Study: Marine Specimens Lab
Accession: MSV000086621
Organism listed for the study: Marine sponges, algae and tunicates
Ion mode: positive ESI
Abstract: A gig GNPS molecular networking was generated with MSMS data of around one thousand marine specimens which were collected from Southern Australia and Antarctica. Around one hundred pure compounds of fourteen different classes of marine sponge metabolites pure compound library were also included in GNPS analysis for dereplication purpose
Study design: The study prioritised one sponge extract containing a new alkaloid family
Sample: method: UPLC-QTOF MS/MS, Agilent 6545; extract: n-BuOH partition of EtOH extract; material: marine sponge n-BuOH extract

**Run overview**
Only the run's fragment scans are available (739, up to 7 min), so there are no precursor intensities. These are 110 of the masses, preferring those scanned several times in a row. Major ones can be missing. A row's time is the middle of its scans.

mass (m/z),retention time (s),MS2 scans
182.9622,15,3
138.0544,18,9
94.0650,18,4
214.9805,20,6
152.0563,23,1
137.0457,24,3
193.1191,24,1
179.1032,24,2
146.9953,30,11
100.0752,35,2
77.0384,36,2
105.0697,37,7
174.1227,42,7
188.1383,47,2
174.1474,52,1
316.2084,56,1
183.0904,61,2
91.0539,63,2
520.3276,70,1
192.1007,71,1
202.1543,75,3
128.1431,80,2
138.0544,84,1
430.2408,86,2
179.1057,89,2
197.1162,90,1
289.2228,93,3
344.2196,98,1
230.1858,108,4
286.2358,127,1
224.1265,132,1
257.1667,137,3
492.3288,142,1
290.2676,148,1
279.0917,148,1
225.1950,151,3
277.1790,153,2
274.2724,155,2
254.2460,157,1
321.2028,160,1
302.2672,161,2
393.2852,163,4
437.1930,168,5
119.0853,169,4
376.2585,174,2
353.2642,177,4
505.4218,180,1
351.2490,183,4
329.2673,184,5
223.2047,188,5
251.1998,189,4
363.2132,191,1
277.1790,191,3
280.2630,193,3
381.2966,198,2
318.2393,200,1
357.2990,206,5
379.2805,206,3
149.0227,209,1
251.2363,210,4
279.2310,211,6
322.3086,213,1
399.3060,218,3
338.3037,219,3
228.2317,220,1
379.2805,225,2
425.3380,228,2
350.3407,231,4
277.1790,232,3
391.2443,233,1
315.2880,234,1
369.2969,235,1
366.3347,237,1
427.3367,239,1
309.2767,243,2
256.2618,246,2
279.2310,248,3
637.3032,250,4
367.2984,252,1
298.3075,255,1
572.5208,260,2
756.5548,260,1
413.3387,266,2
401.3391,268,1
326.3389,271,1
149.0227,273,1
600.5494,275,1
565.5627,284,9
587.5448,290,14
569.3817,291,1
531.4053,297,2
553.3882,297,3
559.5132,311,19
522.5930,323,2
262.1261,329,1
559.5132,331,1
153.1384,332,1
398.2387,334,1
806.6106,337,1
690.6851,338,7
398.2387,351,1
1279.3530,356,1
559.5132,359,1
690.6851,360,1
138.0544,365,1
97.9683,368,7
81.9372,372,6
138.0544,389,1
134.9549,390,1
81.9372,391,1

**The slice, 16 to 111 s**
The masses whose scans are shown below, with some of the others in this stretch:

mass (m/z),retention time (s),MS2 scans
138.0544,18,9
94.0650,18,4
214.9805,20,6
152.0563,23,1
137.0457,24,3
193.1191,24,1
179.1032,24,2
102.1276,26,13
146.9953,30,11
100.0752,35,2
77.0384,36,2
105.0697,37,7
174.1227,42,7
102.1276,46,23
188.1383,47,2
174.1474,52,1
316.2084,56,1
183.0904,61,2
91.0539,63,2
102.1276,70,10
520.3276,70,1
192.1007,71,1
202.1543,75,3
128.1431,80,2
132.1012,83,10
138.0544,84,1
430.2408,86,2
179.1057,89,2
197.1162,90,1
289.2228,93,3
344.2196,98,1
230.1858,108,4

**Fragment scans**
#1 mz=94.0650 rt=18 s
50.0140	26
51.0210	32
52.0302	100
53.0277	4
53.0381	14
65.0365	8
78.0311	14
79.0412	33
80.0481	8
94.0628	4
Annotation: Composition C6H8N+; not identified further. (p = 1.00). Likely class: Pyridines and derivatives. Possibly formed in the source.
Peaks: 53.0381 C4H5+; 80.0481 C5H6N+

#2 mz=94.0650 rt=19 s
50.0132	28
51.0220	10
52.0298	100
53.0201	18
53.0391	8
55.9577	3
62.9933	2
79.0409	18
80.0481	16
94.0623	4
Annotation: Composition C6H8N+; not identified further. (p = 1.00). Likely class: Pyridines and derivatives. Possibly formed in the source.
Peaks: 51.0220 C4H3+; 53.0391 C4H5+; 80.0481 C5H6N+

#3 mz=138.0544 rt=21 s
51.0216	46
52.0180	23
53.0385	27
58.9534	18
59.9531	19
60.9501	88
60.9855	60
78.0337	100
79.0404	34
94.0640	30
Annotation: Composition C7H8NO2+; not identified further. (p = 1.00). Likely class: Pyridines and derivatives.
Peaks: 51.0216 C4H3+; 52.0180 C3H2N+; 53.0385 C4H5+; 78.0337 C5H4N+; 94.0640 C6H8N+

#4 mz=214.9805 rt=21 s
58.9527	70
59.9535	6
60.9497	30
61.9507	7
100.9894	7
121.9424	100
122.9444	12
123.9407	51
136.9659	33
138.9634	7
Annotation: Likely inorganic or metal-containing ion. (p = 0.80)

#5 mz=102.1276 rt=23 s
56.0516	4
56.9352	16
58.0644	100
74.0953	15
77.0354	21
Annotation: C6H16N+; most likely C6H15N as [M+H]+. No structure assigned. (p = 0.98). Likely class: Organonitrogen compounds.
Chance of each structure for C6H15N [M+H]+: Triethylamine, CCN(CC)CC, p=38%; hexylamine, CCCCCCN, p=10%; N,N-dimethylbutylamine, CCCCN(C)C, p=8%; other, p=44%
Peaks: 58.0644 C3H8N+; 74.0953 C4H12N+

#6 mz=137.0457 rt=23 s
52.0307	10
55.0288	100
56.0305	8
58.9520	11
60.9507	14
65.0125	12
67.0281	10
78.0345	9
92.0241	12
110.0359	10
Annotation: C5H5N4O+; most likely C5H4N4O as [M+H]+. No structure assigned. (p = 0.86).
Chance of each structure for C5H4N4O [M+H]+: 8H-purin-2-ol, Oc1ncc2c(n1)=NCN=2, p=10%; Hypoxanthine, Oc1ncnc2nc[nH]c12, p=4%; Allopurinol, Oc1ncnc2n[nH]cc12, p=4%; other, p=82%
Peaks: 55.0288 C2H3N2+; 65.0125 C3HN2+; 67.0281 C3H3N2+; 92.0241 C4H2N3+; 110.0359 C4H4N3O+

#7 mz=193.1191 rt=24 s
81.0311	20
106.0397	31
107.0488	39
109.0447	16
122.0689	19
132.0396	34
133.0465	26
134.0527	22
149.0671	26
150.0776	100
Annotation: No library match. No confident formula.

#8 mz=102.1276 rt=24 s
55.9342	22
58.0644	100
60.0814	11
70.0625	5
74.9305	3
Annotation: C6H16N+; most likely C6H15N as [M+H]+. No structure assigned. (p = 0.98). Likely class: Organonitrogen compounds.
Peaks: 58.0644 C3H8N+; 60.0814 C3H10N+

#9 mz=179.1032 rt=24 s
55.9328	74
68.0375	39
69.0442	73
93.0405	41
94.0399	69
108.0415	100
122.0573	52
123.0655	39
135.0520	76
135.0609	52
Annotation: Ion formula probably C9H16NaO2+. This ion alone may not settle the call. Some main peaks are unassigned, so the spectrum may be mixed.

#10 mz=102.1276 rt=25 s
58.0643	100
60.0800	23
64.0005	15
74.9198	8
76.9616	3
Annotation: C6H16N+; most likely C6H15N as [M+H]+. No structure assigned. (p = 0.99). Likely class: Organonitrogen compounds.
Peaks: 58.0643 C3H8N+; 60.0800 C3H10N+

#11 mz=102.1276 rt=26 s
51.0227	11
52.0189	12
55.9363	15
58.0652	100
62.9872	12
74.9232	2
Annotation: C6H16N+; most likely C6H15N as [M+H]+. No structure assigned. (p = 0.99). Likely class: Organonitrogen compounds.
Chance of each structure for C6H15N [M+H]+: Triethylamine, CCN(CC)CC, p=32%; Dipropylamine, CCCNCCC, p=8%; 1,3-Dimethylbutylamine, CC(C)CC(C)N, p=6%; other, p=54%
Peaks: 58.0652 C3H8N+

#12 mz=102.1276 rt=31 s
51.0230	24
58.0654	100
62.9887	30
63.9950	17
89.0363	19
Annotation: C6H16N+; most likely C6H15N as [M+H]+. No structure assigned. (p = 0.95). Likely class: Organonitrogen compounds.
Peaks: 58.0654 C3H8N+

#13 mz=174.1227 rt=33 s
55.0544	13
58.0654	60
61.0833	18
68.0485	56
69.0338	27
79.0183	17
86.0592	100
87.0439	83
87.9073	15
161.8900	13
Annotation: C7H16N3O2+; most likely C7H15N3O2 as [M+H]+. No structure assigned. (p = 0.91).
Peaks: 55.0544 C4H7+; 58.0654 C3H8N+; 68.0485 C4H6N+; 69.0338 C4H5O+; 79.0183 C5H3O+; 86.0592 C4H8NO+; 87.0439 C4H7O2+

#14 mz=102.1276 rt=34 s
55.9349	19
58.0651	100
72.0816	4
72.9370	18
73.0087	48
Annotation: C6H16N+; most likely C6H15N as [M+H]+. No structure assigned. (p = 0.97). Likely class: Organonitrogen compounds.
Chance of each structure for C6H15N [M+H]+: Triethylamine, CCN(CC)CC, p=38%; N,N-dimethylbutylamine, CCCCN(C)C, p=14%; hexylamine, CCCCCCN, p=8%; other, p=40%
Peaks: 58.0651 C3H8N+; 72.0816 C4H10N+

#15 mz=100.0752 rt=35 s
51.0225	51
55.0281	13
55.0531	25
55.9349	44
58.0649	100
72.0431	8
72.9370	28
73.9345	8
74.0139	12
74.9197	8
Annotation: C5H10NO+; most likely C5H9NO as [M+H]+. No structure assigned. (p = 0.89).
Peaks: 51.0225 C4H3+; 55.0531 C4H7+; 58.0649 C3H8N+; 72.0431 C3H6NO+

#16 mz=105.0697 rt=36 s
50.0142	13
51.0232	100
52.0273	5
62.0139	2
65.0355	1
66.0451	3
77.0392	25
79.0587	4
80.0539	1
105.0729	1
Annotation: Composition C8H9+; not identified further. (p = 1.00).
Peaks: 51.0232 C4H3+; 77.0392 C6H5+

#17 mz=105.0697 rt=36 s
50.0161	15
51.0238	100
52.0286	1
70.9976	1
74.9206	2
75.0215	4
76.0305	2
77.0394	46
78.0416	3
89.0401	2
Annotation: Composition C8H9+; not identified further. (p = 1.00).
Peaks: 51.0238 C4H3+; 77.0394 C6H5+

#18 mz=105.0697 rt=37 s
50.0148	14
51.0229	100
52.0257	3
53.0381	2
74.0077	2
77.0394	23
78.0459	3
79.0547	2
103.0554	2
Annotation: Composition C8H9+; not identified further. (p = 1.00).
Peaks: 51.0229 C4H3+; 77.0394 C6H5+

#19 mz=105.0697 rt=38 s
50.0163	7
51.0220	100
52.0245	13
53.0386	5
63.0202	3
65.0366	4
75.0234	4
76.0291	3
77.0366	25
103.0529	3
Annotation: Composition C8H9+; not identified further. (p = 1.00).
Peaks: 51.0220 C4H3+; 53.0386 C4H5+

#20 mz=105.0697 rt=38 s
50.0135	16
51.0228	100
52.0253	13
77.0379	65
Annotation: Composition C8H9+; not identified further. (p = 1.00).
Peaks: 51.0228 C4H3+; 77.0379 C6H5+

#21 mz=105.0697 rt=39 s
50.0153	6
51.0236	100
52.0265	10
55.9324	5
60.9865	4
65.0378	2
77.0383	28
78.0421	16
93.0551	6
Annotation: Composition C8H9+; not identified further. (p = 1.00).
Peaks: 51.0236 C4H3+; 77.0383 C6H5+

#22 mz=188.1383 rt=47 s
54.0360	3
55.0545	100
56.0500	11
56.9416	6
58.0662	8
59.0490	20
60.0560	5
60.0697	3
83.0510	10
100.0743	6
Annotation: C8H18N3O2+; most likely C8H17N3O2 as [M+H]+. No structure assigned. (p = 0.97).
Chance of each structure for C8H17N3O2 [M+H]+: 5-[[amino(ethylamino)methylidene]amino]pentanoic acid, CCNC(N)=NCCCCC(=O)O, p=10%; other, p=90%
Peaks: 55.0545 C4H7+; 56.0500 C3H6N+; 58.0662 C3H8N+; 59.0490 C3H7O+; 100.0743 C5H10NO+

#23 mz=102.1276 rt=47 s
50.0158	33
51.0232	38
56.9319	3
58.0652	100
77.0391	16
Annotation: C6H16N+; most likely C6H15N as [M+H]+. No structure assigned. (p = 0.95). Likely class: Organonitrogen compounds.
Peaks: 58.0652 C3H8N+

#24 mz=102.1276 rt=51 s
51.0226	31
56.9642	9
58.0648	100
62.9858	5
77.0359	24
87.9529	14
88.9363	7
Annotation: C6H16N+; most likely C6H15N as [M+H]+. No structure assigned. (p = 0.90). Likely class: Organonitrogen compounds.
Chance of each structure: Triethylamine, CCN(CC)CC as [M+H]+, p=40%; trimethyl(propyl)azanium, CCC[N+](C)(C)C as [M]+, p=22%; N,N-dimethylbutylamine, CCCCN(C)C as [M+H]+, p=5%; diethyl(dimethyl)azanium, CC[N+](C)(C)CC as [M]+, p=4%; other, p=29%
Peaks: 58.0648 C3H8N+

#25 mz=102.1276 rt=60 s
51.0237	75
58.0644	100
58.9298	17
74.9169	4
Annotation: C6H16N+; most likely C6H15N as [M+H]+. No structure assigned. (p = 0.97). Likely class: Organonitrogen compounds.
Chance of each structure for C6H15N [M+H]+: Triethylamine, CCN(CC)CC, p=38%; 1,3-Dimethylbutylamine, CC(C)CC(C)N, p=10%; Dipropylamine, CCCNCCC, p=7%; N,N-dimethylbutylamine, CCCCN(C)C, p=7%; other, p=38%
Peaks: 58.0644 C3H8N+

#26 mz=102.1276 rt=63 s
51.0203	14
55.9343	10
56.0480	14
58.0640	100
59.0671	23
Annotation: C6H16N+; most likely C6H15N as [M+H]+. No structure assigned. (p = 0.96). Likely class: Organonitrogen compounds.
Peaks: 58.0640 C3H8N+

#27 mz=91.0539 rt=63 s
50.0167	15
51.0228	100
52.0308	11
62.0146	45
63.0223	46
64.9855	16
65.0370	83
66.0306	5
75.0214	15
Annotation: Composition C7H7+; not identified further. (p = 0.90).
Peaks: 51.0228 C4H3+; 63.0223 C5H3+; 65.0370 C5H5+

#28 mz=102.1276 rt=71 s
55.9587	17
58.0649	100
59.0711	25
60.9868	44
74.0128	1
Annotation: C6H16N+; most likely C6H15N as [M+H]+. No structure assigned. (p = 0.97). Likely class: Organonitrogen compounds.
Peaks: 58.0649 C3H8N+

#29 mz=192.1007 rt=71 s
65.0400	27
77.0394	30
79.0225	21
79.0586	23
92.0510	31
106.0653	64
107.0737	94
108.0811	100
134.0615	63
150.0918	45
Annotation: Composition C11H14NO2+; not identified further. This scan alone may not settle the call. (p = 0.97).
Peaks: 77.0394 C6H5+; 106.0653 C7H8N+; 108.0811 C7H10N+; 150.0918 C9H12NO+

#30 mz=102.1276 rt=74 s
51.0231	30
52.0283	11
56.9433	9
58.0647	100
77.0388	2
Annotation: C6H16N+; most likely C6H15N as [M+H]+. No structure assigned. (p = 0.97). Likely class: Organonitrogen compounds.
Chance of each structure for C6H15N [M+H]+: Triethylamine, CCN(CC)CC, p=38%; 1,3-Dimethylbutylamine, CC(C)CC(C)N, p=11%; Dipropylamine, CCCNCCC, p=10%; other, p=41%
Peaks: 58.0647 C3H8N+

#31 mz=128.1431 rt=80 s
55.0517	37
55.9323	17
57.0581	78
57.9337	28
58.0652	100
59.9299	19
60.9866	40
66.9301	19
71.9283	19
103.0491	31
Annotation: C8H18N+; most likely C8H17N as [M+H]+. No structure assigned. Some main peaks are unassigned, so the spectrum may be mixed.

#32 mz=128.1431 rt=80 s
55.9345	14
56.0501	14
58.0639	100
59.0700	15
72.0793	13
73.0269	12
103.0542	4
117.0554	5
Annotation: C8H18N+; most likely C8H17N as [M+H]+. No structure assigned. (p = 0.93).
Peaks: 56.0501 C3H6N+; 58.0639 C3H8N+; 72.0793 C4H10N+

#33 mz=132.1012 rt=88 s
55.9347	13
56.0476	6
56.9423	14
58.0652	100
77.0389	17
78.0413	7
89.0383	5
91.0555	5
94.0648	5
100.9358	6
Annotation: Composition C6H14NO2+; not identified further. (p = 1.00). Likely class: Carboxylic acids and derivatives.
Peaks: 58.0652 C3H8N+

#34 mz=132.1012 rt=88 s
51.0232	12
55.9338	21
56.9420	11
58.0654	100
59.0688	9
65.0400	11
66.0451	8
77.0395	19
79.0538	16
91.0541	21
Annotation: Composition C6H14NO2+; not identified further. (p = 1.00). Likely class: Carboxylic acids and derivatives.
Peaks: 51.0232 C4H3+; 58.0654 C3H8N+; 65.0400 C5H5+; 79.0538 C6H7+

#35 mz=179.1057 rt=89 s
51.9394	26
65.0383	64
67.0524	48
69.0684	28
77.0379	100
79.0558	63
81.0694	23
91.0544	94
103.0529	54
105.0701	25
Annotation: C11H15O2+; most likely C11H14O2 as [M+H]+. No structure assigned. This scan alone may not settle the call. (p = 0.86).
Peaks: 65.0383 C5H5+; 69.0684 C5H9+; 77.0379 C6H5+; 81.0694 C6H9+; 91.0544 C7H7+; 103.0529 C8H7+; 105.0701 C8H9+

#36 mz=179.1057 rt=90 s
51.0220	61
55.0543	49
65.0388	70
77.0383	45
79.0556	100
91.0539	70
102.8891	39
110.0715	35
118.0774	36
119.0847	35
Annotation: C11H15O2+; most likely C11H14O2 as [M+H]+. No structure assigned. (p = 0.92).
Peaks: 51.0220 C4H3+; 55.0543 C4H7+; 65.0388 C5H5+; 77.0383 C6H5+; 79.0556 C6H7+; 91.0539 C7H7+; 119.0847 C9H11+

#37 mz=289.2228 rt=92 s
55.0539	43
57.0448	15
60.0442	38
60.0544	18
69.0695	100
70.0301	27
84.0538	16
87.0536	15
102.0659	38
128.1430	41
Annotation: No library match. Ranked ion formulas (unconfirmed): C13H29N4O3+ 0.14. Low-mass fragments fit 128.1430 C8H18N+, 70.0301 C3H4NO+, 69.0695 C5H9+, 60.0442 C2H6NO+, 57.0448 C2H5N2+, 55.0539 C4H7+.

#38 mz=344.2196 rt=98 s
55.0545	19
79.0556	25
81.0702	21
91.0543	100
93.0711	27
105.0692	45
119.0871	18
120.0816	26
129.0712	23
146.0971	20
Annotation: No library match. No confident formula. Low-mass fragments fit 146.0971 C10H12N+, 120.0816 C8H10N+, 93.0711 C7H9+, 91.0543 C7H7+, 81.0702 C6H9+, 79.0556 C6H7+, 55.0545 C4H7+.

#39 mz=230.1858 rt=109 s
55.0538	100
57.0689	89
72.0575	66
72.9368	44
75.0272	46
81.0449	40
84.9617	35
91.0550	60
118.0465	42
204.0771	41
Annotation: C11H24N3O2+; most likely C11H23N3O2 as [M+H]+. No structure assigned. This scan alone may not settle the call. (p = 0.71).
Chance of each structure for C11H23N3O2 [M+H]+: octyl 2-(diaminomethylideneamino)acetate, CCCCCCCCOC(=O)CN=C(N)N, p=10%; other, p=90%
Peaks: 55.0538 C4H7+; 57.0689 C4H9+; 81.0449 C4H5N2+; 91.0550 C7H7+

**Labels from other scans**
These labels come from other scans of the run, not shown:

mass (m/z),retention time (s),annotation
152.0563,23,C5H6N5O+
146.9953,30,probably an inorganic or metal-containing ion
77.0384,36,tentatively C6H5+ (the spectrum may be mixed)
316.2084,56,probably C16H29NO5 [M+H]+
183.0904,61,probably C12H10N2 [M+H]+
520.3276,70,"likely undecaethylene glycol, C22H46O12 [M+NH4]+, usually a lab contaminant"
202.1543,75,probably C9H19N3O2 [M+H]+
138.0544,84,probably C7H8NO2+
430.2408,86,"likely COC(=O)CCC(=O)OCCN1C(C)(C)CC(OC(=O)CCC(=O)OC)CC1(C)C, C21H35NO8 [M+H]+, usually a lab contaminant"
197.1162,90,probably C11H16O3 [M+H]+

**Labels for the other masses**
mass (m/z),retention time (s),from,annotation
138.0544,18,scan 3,C7H8NO2+
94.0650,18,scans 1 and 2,C6H8N+
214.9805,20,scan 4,probably an inorganic or metal-containing ion
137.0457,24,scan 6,probably C5H4N4O [M+H]+
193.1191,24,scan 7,not assigned
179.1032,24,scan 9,tentatively C9H16NaO2+ (the spectrum may be mixed)
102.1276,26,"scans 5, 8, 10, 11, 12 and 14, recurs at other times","probably C6H15N [M+H]+ (perhaps background, or a peak's tail)"
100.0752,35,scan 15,probably C5H9NO [M+H]+
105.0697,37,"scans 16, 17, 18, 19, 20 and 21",C8H9+
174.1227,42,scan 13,probably C7H15N3O2 [M+H]+
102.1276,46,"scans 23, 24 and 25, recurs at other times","probably C6H15N [M+H]+ (perhaps background, or a peak's tail)"
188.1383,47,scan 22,probably C8H17N3O2 [M+H]+
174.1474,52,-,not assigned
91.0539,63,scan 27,C7H7+
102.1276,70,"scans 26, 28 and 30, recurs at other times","probably C6H15N [M+H]+ (perhaps background, or a peak's tail)"
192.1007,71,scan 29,probably C11H14NO2+
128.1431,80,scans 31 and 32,probably C8H17N [M+H]+ (the spectrum may be mixed)
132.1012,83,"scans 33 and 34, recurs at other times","C6H14NO2+ (perhaps background, or a peak's tail)"
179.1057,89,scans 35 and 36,probably C11H14O2 [M+H]+
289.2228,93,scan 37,not assigned
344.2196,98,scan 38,not assigned
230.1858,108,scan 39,probably C11H23N3O2 [M+H]+